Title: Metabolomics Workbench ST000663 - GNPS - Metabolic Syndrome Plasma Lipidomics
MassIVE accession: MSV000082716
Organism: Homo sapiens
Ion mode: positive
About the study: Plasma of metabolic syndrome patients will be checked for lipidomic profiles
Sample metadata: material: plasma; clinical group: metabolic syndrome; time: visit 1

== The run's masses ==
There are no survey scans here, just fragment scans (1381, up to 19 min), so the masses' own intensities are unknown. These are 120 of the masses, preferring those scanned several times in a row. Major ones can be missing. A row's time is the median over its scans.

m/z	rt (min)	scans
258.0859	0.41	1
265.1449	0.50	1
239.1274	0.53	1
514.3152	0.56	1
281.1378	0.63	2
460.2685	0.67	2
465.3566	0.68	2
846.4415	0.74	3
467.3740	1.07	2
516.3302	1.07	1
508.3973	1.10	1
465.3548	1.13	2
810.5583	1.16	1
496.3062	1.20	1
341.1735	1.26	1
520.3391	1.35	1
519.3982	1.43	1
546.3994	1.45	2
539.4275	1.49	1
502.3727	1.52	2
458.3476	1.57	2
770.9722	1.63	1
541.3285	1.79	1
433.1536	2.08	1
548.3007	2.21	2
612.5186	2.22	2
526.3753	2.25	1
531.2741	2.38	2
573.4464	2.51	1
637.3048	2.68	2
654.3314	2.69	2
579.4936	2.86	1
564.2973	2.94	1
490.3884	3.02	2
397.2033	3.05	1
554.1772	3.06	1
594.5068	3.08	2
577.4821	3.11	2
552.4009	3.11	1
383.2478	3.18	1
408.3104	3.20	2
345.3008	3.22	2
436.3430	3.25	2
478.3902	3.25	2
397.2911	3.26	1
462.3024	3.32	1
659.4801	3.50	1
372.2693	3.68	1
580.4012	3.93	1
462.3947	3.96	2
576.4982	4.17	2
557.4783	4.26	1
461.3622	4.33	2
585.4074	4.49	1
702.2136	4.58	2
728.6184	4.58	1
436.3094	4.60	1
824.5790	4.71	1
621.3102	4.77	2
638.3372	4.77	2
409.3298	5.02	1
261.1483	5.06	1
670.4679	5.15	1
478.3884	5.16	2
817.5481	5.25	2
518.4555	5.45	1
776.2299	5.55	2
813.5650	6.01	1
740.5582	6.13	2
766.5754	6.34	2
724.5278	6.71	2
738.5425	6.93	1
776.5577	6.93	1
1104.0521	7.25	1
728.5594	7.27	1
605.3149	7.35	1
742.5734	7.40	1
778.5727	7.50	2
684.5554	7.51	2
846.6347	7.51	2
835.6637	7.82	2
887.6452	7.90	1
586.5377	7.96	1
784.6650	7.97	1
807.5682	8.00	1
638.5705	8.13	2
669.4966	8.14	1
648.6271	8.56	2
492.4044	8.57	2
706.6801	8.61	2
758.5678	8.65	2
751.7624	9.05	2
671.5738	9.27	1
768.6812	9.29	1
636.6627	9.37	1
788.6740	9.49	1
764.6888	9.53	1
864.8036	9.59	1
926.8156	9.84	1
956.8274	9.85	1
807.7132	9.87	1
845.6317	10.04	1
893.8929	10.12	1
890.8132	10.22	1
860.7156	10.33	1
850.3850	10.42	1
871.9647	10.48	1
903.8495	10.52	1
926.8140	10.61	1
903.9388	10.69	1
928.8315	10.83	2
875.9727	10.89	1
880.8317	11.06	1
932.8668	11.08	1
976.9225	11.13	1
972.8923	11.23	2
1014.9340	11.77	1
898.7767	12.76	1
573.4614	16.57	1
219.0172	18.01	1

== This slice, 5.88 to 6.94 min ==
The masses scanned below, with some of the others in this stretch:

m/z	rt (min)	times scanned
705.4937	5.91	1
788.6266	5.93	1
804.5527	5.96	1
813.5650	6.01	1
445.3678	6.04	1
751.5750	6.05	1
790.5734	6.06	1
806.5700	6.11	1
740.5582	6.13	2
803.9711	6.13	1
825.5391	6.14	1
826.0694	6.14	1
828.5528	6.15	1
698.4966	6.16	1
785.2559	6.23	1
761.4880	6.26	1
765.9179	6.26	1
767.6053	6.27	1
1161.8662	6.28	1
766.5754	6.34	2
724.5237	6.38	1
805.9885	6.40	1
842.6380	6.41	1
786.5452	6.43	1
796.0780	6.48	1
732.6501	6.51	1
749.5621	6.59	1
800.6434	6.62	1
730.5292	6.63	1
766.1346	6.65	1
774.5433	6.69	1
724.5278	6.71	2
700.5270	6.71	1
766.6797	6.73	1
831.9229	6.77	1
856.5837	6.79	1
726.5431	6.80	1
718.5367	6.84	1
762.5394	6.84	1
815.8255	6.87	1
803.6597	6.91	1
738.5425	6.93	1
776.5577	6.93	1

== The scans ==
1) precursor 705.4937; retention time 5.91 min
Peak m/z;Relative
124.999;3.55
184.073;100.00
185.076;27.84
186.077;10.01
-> Likely the lipid SM 35:7;O2 (C40H69N2O6P, [M+H]+).
Peak formulas, by exact mass:
- m/z 184.073 C5H15NO4P+

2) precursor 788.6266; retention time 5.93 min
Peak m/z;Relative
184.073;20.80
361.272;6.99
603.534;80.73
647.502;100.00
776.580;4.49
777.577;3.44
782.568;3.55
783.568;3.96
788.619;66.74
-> Likely the lipid SM 38:3;O3 (C43H83N2O7P, [M+NH4]+). A better scan would help confirm this.
Peak formulas, by exact mass:
- m/z 647.502 C36H72O7P+ (C7H15N3 lost)
- m/z 788.619 C43H87N3O7P+ precursor

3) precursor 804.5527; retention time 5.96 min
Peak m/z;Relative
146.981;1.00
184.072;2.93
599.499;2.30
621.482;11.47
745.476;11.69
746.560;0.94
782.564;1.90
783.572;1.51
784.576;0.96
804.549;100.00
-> Likely formula C44H80NO8P ([M+Na]+, ion C44H80NNaO8P+). Likely class: Glycerophospholipids.
Peak formulas, by exact mass:
- m/z 146.981 C2H5NaO4P+
- m/z 745.476 C41H71NaO8P+ (C3H9N lost)
- m/z 804.549 C44H80NNaO8P+ precursor

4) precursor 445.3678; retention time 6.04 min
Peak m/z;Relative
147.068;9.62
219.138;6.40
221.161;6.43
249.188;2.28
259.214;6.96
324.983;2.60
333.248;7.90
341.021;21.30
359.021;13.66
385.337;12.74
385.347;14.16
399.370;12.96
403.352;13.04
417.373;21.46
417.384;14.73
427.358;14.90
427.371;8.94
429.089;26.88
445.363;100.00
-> Neutral losses: H2O to 427.358, CO to 417.373, C2H4O2 to 385.347.

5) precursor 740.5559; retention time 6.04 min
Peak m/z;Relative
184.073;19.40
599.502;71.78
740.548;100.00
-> Formula candidates: C42H79NO7P+, score 0.43; C40H80NNaO7P+, score 0.08.

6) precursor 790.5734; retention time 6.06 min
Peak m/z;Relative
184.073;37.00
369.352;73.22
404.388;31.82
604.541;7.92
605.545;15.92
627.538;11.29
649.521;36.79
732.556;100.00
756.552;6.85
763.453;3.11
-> Tentative composition C46H81NO7P+. A better scan would help confirm this.
Peak formulas, by exact mass:
- m/z 184.073 C5H15NO4P+
- m/z 369.352 C27H45+
- m/z 404.388 C27H50NO+

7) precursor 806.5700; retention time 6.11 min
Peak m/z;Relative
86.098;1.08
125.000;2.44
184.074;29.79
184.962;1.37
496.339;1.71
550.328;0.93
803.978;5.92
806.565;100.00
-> [M+H]+ of PC 38:6, C46H80NO8P (rule-based lipid annotation).
Peak formulas, by exact mass:
- m/z 125.000 C2H6O4P+
- m/z 184.074 C5H15NO4P+
- m/z 806.565 C46H81NO8P+ precursor

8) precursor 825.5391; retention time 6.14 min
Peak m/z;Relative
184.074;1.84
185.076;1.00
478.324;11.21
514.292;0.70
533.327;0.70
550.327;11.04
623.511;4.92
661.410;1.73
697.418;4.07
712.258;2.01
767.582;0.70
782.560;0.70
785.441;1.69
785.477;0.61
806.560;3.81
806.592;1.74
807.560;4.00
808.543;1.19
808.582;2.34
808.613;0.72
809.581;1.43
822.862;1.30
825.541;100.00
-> Tentative composition C47H79NaO8P+. This ion alone may not settle the call.

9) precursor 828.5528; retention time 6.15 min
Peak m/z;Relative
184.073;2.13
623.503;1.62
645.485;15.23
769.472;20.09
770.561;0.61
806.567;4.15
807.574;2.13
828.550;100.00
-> Comes out with scan 7, and the two masses fit one molecule, C46H80NO8P, as [M+H]+ there and [M+Na]+ here. The ion is then C46H80NNaO8P+.

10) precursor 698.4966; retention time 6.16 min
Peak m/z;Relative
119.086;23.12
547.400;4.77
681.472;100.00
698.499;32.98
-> Tentative composition C42H68NO7+.
Ranked candidates for C42H64O7 [M+NH4]+:
- CCCCCCCCCCCCCCCCCC(=O)OCC(O)C1OC(c2ccc(C)c(C)c2)OC2COC(c3ccc(C)c(C)c3)OC21, p=0.14
- none of these, p=0.86
Peak formulas, by exact mass:
- m/z 119.086 C9H11+
- m/z 547.400 C33H55O6+ (C9H13NO lost)
- m/z 681.472 C42H65O7+ (NH3 lost)
- m/z 698.499 C42H68NO7+ precursor

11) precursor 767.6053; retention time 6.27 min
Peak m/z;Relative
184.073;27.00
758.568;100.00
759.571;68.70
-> Tentative composition C42H85N2NaO6P+. This ion alone may not settle the call. Some main peaks are unassigned, so the spectrum may be mixed.

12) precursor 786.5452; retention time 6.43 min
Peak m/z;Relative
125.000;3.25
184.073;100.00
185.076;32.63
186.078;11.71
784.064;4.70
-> Tentative composition C42H78N2O9P+. What was isolated is the M+1 isotope of that ion.

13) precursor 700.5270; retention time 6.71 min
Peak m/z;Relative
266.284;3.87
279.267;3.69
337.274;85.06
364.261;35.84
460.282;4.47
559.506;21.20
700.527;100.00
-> A weak lead: PE O-34:3, C39H74NO7P, [M+H]+.
Peak formulas, by exact mass:
- m/z 266.284 C18H36N+
- m/z 279.267 C19H35O+
- m/z 337.274 C21H37O3+
- m/z 460.282 C23H43NO6P+
- m/z 559.506 C37H67O3+ (C2H8NO4P lost)
- m/z 700.527 C39H75NO7P+ precursor

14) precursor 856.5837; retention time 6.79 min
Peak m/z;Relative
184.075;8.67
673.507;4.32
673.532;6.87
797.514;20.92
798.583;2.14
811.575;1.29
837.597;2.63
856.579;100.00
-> Likely the lipid PC 42:9 (C50H82NO8P, [M+H]+).
Peak formulas, by exact mass:
- m/z 184.075 C12H10NO+
- m/z 797.514 C47H74O8P+ (C3H9N lost)
- m/z 856.579 C50H83NO8P+ precursor

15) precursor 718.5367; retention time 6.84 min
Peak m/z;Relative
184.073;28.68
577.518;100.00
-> Tentative composition C39H77NO8P+. Likely class: Glycerophospholipids.
Peak formulas, by exact mass:
- m/z 184.073 C5H15NO4P+
- m/z 577.518 C37H69O4+ (C2H8NO4P lost)

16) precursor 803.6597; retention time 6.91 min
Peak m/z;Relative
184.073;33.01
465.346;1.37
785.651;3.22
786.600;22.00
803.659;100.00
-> Likely formula C45H91N2O7P ([M+H]+, ion C45H92N2O7P+).
Peak formulas, by exact mass:
- m/z 184.073 C5H15NO4P+
- m/z 465.346 C23H50N2O5P+
- m/z 785.651 C45H90N2O6P+ (H2O lost)
- m/z 803.659 C45H92N2O7P+ precursor

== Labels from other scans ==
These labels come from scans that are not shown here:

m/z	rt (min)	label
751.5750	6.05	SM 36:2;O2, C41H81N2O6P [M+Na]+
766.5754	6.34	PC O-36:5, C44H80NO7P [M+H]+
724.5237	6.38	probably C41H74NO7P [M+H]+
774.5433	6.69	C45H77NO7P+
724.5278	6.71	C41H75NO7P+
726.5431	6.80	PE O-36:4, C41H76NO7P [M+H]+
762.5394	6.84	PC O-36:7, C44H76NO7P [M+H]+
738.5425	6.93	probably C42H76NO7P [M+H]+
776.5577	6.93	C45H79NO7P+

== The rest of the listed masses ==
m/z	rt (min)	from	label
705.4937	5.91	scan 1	likely SM 35:7;O2, C40H69N2O6P [M+H]+
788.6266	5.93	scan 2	likely SM 38:3;O3, C43H83N2O7P [M+NH4]+
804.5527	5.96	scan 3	probably C44H80NO8P [M+Na]+
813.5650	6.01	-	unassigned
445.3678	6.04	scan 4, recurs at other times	unassigned (perhaps background, or a peak's tail)
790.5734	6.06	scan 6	tentatively C46H81NO7P+
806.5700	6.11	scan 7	PC 38:6, C46H80NO8P [M+H]+
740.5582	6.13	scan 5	unassigned
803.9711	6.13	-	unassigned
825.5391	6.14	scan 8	tentatively C47H79NaO8P+
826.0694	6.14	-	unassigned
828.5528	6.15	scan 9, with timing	probably [M+Na]+ of the molecule that gives 806.5700 (PC 38:6)
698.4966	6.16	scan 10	tentatively C42H68NO7+
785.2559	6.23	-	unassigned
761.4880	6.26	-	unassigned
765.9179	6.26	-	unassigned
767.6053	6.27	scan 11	tentatively C42H85N2NaO6P+ (the spectrum may be mixed)
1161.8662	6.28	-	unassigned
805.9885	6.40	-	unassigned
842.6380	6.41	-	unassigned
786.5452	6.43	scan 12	perhaps an isotope peak of C42H78N2O9P+
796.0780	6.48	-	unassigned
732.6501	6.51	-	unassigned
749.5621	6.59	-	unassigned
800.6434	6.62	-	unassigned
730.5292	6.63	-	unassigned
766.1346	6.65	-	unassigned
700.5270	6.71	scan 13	tentatively PE O-34:3, C39H74NO7P [M+H]+
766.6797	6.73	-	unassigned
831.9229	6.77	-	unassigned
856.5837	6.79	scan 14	likely PC 42:9, C50H82NO8P [M+H]+
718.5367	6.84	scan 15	tentatively C39H77NO8P+
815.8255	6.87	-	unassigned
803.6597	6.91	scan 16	probably C45H91N2O7P [M+H]+

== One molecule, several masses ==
- At 6.11 min, 2 masses probably come from one molecule, PC 38:6 (C46H80NO8P): 806.5700 [M+H]+ and 828.5528 [M+Na]+.